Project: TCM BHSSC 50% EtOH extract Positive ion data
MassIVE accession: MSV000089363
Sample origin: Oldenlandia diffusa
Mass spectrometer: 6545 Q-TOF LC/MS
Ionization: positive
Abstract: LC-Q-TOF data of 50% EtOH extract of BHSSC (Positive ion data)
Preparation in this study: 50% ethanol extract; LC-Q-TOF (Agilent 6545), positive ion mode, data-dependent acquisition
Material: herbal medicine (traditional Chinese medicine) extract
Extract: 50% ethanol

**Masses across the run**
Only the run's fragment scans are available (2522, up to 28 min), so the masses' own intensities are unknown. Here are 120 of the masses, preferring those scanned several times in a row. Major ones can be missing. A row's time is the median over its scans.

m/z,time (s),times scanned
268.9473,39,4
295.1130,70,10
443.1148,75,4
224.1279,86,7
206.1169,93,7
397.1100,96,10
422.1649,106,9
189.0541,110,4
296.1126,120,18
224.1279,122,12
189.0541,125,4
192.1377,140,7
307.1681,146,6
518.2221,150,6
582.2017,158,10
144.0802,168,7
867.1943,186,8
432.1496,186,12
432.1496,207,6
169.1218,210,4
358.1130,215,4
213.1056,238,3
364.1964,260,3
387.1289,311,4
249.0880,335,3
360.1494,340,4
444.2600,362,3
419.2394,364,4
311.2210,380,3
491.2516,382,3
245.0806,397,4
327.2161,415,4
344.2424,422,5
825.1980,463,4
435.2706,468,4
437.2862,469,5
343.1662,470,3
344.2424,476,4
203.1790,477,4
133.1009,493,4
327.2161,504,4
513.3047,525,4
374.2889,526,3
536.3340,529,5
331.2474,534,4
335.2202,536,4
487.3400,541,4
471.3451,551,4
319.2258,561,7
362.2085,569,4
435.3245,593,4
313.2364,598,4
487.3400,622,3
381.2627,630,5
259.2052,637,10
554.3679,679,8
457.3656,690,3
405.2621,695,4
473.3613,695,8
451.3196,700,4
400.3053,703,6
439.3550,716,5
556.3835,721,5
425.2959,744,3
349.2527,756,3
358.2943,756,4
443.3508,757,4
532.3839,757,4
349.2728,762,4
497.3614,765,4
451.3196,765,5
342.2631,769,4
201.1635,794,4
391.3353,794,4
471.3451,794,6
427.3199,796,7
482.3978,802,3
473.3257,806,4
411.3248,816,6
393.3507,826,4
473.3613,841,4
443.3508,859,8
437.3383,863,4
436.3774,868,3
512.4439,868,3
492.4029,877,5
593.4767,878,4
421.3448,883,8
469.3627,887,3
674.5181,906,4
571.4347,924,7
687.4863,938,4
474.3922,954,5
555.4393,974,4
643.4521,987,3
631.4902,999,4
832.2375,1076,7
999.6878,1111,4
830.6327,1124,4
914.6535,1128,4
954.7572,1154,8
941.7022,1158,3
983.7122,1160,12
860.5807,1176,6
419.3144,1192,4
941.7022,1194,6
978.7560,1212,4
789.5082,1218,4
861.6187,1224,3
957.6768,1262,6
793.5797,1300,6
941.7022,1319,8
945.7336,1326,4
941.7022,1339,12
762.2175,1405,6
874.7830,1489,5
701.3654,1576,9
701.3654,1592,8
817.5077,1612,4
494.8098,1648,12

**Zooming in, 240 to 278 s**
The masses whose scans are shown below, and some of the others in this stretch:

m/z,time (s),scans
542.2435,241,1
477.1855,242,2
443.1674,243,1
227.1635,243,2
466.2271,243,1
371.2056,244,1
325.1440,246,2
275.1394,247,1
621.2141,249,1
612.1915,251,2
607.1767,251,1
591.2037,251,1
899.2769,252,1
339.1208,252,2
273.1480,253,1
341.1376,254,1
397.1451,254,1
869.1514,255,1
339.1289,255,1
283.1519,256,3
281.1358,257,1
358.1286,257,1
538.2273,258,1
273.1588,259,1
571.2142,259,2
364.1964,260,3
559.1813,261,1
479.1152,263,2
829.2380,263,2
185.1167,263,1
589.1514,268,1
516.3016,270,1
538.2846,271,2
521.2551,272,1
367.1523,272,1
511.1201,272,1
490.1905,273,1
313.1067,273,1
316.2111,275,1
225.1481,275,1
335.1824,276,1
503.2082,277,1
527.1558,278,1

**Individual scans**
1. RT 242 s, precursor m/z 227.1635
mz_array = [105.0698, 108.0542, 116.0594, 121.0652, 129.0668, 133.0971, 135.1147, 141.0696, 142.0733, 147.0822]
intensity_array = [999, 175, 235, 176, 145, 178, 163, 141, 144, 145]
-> Ion C13H23O3+, likely [M+H]+ of C13H22O3; structure open. Some main peaks are unassigned, so the spectrum may be mixed.

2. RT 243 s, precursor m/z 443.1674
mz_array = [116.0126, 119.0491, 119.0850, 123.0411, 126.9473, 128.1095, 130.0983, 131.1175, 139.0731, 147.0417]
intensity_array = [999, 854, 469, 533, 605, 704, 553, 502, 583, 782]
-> Fragments with one fitting formula: 119.0850 C9H11+.

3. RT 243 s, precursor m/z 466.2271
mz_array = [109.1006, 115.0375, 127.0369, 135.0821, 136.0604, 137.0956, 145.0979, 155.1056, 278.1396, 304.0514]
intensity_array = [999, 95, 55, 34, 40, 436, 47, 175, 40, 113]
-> Tentative composition C20H36NO11+. Estimated probability 0.71.
Peak assignments:
- 109.1006 C8H13+
- 115.0375 C5H7O3+
- 137.0956 C9H13O+
- 155.1056 C9H15O2+

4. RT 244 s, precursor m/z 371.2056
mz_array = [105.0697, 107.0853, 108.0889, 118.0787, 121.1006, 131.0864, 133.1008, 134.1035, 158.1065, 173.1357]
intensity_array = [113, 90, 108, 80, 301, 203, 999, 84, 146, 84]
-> Tentative composition C19H31O7+. Estimated probability 0.90.
Peak assignments:
- 105.0697 C8H9+
- 107.0853 C8H11+
- 131.0864 C10H11+

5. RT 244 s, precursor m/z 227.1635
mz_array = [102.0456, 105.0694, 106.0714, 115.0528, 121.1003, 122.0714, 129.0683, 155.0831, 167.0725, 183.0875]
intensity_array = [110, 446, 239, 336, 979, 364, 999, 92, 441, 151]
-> Tentative composition C13H23O3+. A better scan would help confirm this. Estimated probability 0.80.
Peak assignments:
- 105.0694 C8H9+
- 115.0528 C9H7+
- 129.0683 C10H9+

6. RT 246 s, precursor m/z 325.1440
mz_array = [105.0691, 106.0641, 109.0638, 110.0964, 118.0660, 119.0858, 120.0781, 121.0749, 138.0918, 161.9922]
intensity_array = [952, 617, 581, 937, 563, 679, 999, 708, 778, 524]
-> Tentative composition C20H21O4+. The call may need more than this one scan. Some main peaks are unassigned, so the spectrum may be mixed.

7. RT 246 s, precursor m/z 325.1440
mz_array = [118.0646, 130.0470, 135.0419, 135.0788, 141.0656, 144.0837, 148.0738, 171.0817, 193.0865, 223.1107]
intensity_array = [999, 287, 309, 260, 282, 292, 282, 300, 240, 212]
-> Fragments with one fitting formula: 118.0646 C8H8N+.

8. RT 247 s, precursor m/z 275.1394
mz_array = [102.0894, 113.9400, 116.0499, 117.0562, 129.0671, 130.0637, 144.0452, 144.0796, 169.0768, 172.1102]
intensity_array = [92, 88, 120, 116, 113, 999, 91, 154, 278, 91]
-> Ion C15H19N2O3+, likely [M+H]+ of C15H18N2O3; structure open. Estimated probability 0.81.
Peak assignments:
- 116.0499 C8H6N+ (loss of C7H13NO3)
- 130.0637 C9H8N+ (loss of C6H11NO3)
- 144.0452 C9H6NO+ (loss of C6H13NO2)
- 144.0796 C10H10N+ (loss of C5H9NO3)
- 169.0768 C11H9N2+ (loss of C4H10O3)
- 172.1102 C12H14N+ (loss of C3H5NO3)

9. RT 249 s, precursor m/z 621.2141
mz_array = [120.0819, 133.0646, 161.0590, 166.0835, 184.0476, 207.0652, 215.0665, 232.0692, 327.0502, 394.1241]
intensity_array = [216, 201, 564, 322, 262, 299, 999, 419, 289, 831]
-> Tentative formulas, best first: C25H37N2O16+ 0.16.

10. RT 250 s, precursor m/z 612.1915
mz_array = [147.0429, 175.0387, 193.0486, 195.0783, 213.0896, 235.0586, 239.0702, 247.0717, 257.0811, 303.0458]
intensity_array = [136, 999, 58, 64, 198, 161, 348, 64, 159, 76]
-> Tentative composition C27H34NO15+. Estimated probability 0.85.
Peak assignments:
- 147.0429 C9H7O2+
- 175.0387 C10H7O3+
- 193.0486 C10H9O4+
- 195.0783 C14H11O+
- 213.0896 C14H13O2+
- 235.0586 C12H11O5+
- 239.0702 C15H11O3+
- 257.0811 C15H13O4+

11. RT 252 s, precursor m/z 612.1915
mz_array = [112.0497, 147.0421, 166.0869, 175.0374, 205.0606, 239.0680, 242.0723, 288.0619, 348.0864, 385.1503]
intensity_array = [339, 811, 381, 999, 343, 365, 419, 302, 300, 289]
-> Tentative composition C27H34NO15+. Estimated probability 0.89.
Peak assignments:
- 147.0421 C9H7O2+
- 166.0869 C9H12NO2+
- 175.0374 C10H7O3+
- 239.0680 C15H11O3+

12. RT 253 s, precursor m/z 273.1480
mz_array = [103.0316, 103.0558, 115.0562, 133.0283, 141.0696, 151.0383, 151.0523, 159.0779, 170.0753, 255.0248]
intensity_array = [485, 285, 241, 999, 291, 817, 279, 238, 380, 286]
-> Tentative composition C17H21O3+. Some main peaks are unassigned, so the spectrum may be mixed.

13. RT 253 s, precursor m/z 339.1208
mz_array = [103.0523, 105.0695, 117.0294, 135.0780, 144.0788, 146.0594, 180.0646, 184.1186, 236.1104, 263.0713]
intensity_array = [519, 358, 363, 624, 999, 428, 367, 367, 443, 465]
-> Fragments with one fitting formula: 105.0695 C8H9+.

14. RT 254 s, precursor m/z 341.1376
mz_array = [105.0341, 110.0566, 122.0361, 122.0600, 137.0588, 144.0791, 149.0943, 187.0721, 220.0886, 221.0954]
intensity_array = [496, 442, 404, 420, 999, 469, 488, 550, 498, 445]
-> Ion C20H21O5+, likely [M+H]+ of C20H20O5; structure open. Estimated probability 0.71.
Peak assignments:
- 105.0341 C7H5O+
- 137.0588 C8H9O2+
- 149.0943 C10H13O+ (loss of C10H8O4)
- 221.0954 C16H13O+ (loss of C4H8O4)

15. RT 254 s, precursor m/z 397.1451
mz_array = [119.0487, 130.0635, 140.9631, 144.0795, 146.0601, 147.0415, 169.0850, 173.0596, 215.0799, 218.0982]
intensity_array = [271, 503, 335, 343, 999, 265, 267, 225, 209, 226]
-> No annotation.

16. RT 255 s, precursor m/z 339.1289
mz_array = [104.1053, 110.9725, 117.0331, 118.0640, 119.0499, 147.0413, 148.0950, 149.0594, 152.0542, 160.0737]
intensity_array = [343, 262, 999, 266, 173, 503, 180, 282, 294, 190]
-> Tentative formulas, best first: C14H19N4O6+ 0.18. Fragments with one fitting formula: 148.0950 C6H14NO3+, 104.1053 C5H14NO+.

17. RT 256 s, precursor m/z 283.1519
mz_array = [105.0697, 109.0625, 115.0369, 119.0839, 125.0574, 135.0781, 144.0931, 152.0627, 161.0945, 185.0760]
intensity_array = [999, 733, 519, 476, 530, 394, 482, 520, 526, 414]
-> Fragments with one fitting formula: 105.0697 C8H9+.

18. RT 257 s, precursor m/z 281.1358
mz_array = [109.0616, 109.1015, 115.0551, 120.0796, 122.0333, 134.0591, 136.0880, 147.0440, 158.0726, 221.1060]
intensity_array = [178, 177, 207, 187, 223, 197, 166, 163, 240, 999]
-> Fragments with one fitting formula: 109.1015 C8H13+.

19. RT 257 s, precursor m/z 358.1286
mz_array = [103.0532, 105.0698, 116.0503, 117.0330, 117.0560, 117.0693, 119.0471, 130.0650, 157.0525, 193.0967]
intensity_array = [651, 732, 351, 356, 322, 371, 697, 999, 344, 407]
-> Tentative formulas, best first: C11H24N3O8S+ 0.34. Fragments with one fitting formula: 130.0650 C9H8N+, 117.0693 C9H9+, 105.0698 C8H9+.

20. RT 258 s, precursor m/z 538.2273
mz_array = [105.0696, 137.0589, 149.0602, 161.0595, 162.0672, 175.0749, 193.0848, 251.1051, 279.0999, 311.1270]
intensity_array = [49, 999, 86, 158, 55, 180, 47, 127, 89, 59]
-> C26H32O11, [M+NH4]+: Dehydrodiconiferyl alcohol 4-O-beta-D-glucopyranoside or an isomer (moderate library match). COc1cc(C2Oc3c(OC)cc(C=CCO)cc3C2CO)ccc1OC1OC(CO)C(O)C(O)C1O.
Peak assignments:
- 137.0589 C8H9O2+
- 149.0602 C9H9O2+
- 161.0595 C10H9O2+
- 175.0749 C11H11O2+
- 193.0848 C11H13O3+
- 251.1051 C17H15O2+
- 279.0999 C18H15O3+
- 311.1270 C19H19O4+

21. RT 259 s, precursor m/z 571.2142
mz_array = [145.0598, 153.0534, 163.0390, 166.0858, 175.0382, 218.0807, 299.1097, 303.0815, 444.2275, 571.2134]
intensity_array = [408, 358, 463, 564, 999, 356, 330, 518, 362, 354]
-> Unknown.

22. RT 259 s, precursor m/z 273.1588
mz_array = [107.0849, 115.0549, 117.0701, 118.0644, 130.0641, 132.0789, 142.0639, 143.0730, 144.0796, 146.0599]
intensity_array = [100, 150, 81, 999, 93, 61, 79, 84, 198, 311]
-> Ion C16H21N2O2+, likely [M+H]+ of C16H20N2O2; structure open. Estimated probability 0.83.
Peak assignments:
- 107.0849 C8H11+ (loss of C8H10N2O2)
- 115.0549 C9H7+ (loss of C7H14N2O2)
- 117.0701 C9H9+ (loss of C7H12N2O2)
- 118.0644 C8H8N+ (loss of C8H13NO2)
- 130.0641 C9H8N+ (loss of C7H13NO2)
- 132.0789 C9H10N+ (loss of C7H11NO2)
- 142.0639 C10H8N+ (loss of C6H13NO2)
- 144.0796 C10H10N+ (loss of C6H11NO2)
- 146.0599 C9H8NO+ (loss of C7H13NO)

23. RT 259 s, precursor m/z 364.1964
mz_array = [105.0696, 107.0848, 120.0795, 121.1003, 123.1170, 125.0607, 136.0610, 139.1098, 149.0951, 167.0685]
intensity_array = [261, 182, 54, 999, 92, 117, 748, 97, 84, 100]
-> Tentative composition C16H30NO8+. Estimated probability 0.88.
Peak assignments:
- 105.0696 C8H9+
- 107.0848 C8H11+
- 123.1170 C9H15+
- 125.0607 C7H9O2+
- 149.0951 C10H13O+
- 167.0685 C9H11O3+

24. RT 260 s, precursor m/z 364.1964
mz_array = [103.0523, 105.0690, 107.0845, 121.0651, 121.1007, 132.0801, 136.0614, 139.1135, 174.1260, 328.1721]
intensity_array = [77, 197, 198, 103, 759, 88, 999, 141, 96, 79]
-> Tentative composition C16H30NO8+. Estimated probability 0.88.
Peak assignments:
- 105.0690 C8H9+
- 107.0845 C8H11+
- 121.0651 C8H9O+
- 174.1260 C12H16N+
- 328.1721 C16H26NO6+ (loss of 2 H2O)

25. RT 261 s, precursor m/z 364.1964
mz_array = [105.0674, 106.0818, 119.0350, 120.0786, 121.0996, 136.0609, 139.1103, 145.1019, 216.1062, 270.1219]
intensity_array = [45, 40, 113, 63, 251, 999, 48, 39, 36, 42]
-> Tentative composition C16H30NO8+. A better scan would help confirm this. Estimated probability 0.87.
Peak assignments:
- 139.1103 C9H15O+

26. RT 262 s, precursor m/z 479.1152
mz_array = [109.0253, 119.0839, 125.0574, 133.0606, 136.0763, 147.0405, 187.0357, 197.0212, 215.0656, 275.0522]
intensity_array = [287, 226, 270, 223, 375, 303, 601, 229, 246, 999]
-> Tentative composition C20H24NaO12+. Estimated probability 0.70.
Peak assignments:
- 109.0253 C4H6NaO2+
- 125.0574 C5H10NaO2+
- 133.0606 C7H10NaO+
- 147.0405 C7H8NaO2+
- 187.0357 C9H8NaO3+
- 215.0656 C11H12NaO3+

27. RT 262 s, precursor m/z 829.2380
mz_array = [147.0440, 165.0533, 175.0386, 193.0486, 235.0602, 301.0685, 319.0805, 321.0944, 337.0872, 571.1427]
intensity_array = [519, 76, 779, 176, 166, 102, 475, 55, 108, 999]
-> [M+H]+ of C36H44O22; a weak lead is CC(=O)OCC1=CC(O)C2C(C(=O)OC3C(OC4OC=C5C(=O)OC6C=C(COC(C)=O)C4C56)OC(CO)C(O)C3O)=COC(OC3OC(CO)C(O)C(O)C3O)C12 or something close to it. Estimated probability 0.50.
Peak assignments:
- 147.0440 C9H7O2+
- 165.0533 C9H9O3+
- 175.0386 C10H7O3+
- 193.0486 C10H9O4+
- 235.0602 C12H11O5+
- 301.0685 C16H13O6+
- 319.0805 C16H15O7+
- 321.0944 C16H17O7+
- 337.0872 C23H13O3+
- 571.1427 C28H27O13+
Structure candidates for C36H44O22 [M+H]+, most likely first:
- CC(=O)OCC1=CC(O)C2C(C(=O)OC3C(OC4OC=C5C(=O)OC6C=C(COC(C)=O)C4C56)OC(CO)C(O)C3O)=COC(OC3OC(CO)C(O)C(O)C3O)C12: 0.23
- CC(=O)OCC1=CC(O)C2C(C(=O)OCC3OC(OC4OC=C5C(=O)OC6C=C(COC(C)=O)C4C56)C(O)C(O)C3O)=COC(OC3OC(CO)C(O)C(O)C3O)C12: 0.21
- other: 0.56

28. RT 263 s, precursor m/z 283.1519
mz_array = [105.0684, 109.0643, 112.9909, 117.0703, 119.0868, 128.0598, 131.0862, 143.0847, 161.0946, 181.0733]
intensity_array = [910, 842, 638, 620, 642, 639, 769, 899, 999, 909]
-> Fragments with one fitting formula: 131.0862 C10H11+, 117.0703 C9H9+.

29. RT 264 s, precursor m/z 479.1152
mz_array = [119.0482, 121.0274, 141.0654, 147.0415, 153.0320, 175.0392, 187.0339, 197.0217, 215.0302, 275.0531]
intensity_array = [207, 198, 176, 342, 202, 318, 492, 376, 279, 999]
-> Tentative composition C20H24NaO12+. Estimated probability 0.78.
Peak assignments:
- 119.0482 C8H7O+
- 121.0274 C7H5O2+
- 147.0415 C7H8NaO2+
- 175.0392 C10H7O3+
- 215.0302 C10H8NaO4+

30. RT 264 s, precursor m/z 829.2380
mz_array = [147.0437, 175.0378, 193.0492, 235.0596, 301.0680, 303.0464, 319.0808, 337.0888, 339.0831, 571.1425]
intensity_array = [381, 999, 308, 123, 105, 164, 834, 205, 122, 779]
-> Ion C36H45O22+, likely [M+H]+ of C36H44O22; structure open. Estimated probability 0.84. Class: Organooxygen compounds.
Peak assignments:
- 147.0437 C9H7O2+
- 175.0378 C10H7O3+
- 193.0492 C10H9O4+
- 235.0596 C12H11O5+
- 301.0680 C16H13O6+
- 303.0464 C15H11O7+
- 319.0808 C16H15O7+
- 337.0888 C16H17O8+
- 339.0831 C19H15O6+
- 571.1425 C28H27O13+
Structure candidates for C36H44O22 [M+H]+, most likely first:
- CC(=O)OCC1=CC(O)C2C(C(=O)OC3C(OC4OC=C5C(=O)OC6C=C(COC(C)=O)C4C56)OC(CO)C(O)C3O)=COC(OC3OC(CO)C(O)C(O)C3O)C12: 0.23
- CC(=O)OCC1=CC(O)C2C(C(=O)OCC3OC(OC4OC=C5C(=O)OC6C=C(COC(C)=O)C4C56)C(O)C(O)C3O)=COC(OC3OC(CO)C(O)C(O)C3O)C12: 0.21
- other: 0.56

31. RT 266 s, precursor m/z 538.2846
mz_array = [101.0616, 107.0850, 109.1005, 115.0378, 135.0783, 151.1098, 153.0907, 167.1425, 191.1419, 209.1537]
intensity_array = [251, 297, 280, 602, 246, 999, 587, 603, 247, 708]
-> Tentative composition C24H44NO12+. Estimated probability 0.57.
Peak assignments:
- 107.0850 C8H11+
- 109.1005 C8H13+
- 115.0378 C5H7O3+
- 151.1098 C10H15O+
- 153.0907 C9H13O2+
- 167.1425 C11H19O+
- 191.1419 C13H19O+
- 209.1537 C13H21O2+

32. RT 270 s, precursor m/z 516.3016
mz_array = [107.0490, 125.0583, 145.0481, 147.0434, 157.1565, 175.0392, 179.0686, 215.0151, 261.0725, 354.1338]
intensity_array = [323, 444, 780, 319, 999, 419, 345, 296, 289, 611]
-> No annotation.

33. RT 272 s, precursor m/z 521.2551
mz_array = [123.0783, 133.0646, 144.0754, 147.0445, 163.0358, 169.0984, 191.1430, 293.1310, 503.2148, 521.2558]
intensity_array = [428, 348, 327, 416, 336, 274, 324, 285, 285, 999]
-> Fragments with one fitting formula: 144.0754 C5H10N3O2+.

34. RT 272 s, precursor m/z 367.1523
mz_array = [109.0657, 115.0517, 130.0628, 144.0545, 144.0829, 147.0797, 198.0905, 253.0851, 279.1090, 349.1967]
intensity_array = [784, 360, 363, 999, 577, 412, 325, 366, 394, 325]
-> Fragments with one fitting formula: 109.0657 C7H9O+.

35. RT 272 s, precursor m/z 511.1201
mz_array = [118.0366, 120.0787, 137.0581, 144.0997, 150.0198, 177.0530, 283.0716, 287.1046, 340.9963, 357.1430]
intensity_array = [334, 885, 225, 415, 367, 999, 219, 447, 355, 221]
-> No confident match or formula.

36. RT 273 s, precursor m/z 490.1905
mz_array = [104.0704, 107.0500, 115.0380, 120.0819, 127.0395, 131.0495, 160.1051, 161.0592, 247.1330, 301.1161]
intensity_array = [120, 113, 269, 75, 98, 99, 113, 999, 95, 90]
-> Tentative composition C21H32NO12+. Estimated probability 0.57.
Peak assignments:
- 107.0500 C7H7O+
- 115.0380 C5H7O3+
- 127.0395 C6H7O3+
- 131.0495 C9H7O+
- 161.0592 C10H9O2+
- 247.1330 C15H19O3+

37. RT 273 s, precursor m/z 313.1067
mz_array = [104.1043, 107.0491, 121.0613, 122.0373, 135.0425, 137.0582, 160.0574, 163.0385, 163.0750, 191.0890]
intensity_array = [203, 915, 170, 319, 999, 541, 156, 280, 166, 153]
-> Ion C18H17O5+, likely [M+H]+ of C18H16O5; structure open. Estimated probability 0.74.
Peak assignments:
- 107.0491 C7H7O+
- 135.0425 C8H7O2+ (loss of C10H10O3)
- 137.0582 C8H9O2+ (loss of C10H8O3)
- 163.0385 C9H7O3+ (loss of C9H10O2)
- 163.0750 C10H11O2+ (loss of C8H6O3)

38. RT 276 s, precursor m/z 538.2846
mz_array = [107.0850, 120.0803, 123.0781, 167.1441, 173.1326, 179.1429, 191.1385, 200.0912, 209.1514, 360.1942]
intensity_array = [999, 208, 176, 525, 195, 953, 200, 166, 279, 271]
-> Fragments with one fitting formula: 173.1326 C13H17+, 120.0803 C8H10N+, 107.0850 C8H11+.

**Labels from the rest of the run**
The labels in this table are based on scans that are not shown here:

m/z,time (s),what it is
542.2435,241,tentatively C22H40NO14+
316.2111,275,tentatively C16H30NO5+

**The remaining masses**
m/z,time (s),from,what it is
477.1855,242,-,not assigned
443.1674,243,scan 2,not assigned
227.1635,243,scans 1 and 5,probably C13H22O3 [M+H]+ (the spectrum may be mixed)
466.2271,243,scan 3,tentatively C20H36NO11+
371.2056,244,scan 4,tentatively C19H31O7+
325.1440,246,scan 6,tentatively C20H21O4+ (the spectrum may be mixed)
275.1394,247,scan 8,probably C15H18N2O3 [M+H]+
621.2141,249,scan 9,not assigned
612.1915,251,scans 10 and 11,tentatively C27H34NO15+
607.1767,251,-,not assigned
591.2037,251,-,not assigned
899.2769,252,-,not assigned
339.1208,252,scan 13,not assigned
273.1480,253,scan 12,tentatively C17H21O3+ (the spectrum may be mixed)
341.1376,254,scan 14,probably C20H20O5 [M+H]+
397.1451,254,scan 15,not assigned
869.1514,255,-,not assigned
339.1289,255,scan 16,not assigned
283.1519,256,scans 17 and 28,not assigned
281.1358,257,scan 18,not assigned
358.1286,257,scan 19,not assigned
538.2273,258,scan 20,"tentatively Dehydrodiconiferyl alcohol 4-O-beta-D-glucopyranoside or an isomer, C26H32O11 [M+NH4]+"
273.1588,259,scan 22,probably C16H20N2O2 [M+H]+
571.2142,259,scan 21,not assigned
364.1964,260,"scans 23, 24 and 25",tentatively C16H30NO8+
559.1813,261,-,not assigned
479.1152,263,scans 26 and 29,tentatively C20H24NaO12+
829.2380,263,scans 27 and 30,"tentatively CC(=O)OCC1=CC(O)C2C(C(=O)OC3C(OC4OC=C5C(=O)OC6C=C(COC(C)=O)C4C56)OC(CO)C(O)C3O)=COC(OC3OC(CO)C(O)C(O)C3O)C12 or an isomer, C36H44O22 [M+H]+"
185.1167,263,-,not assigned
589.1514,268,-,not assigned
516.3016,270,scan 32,not assigned
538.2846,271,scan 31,tentatively C24H44NO12+
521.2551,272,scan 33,not assigned
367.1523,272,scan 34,not assigned
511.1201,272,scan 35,not assigned
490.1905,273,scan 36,tentatively C21H32NO12+
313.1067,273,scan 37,probably C18H16O5 [M+H]+
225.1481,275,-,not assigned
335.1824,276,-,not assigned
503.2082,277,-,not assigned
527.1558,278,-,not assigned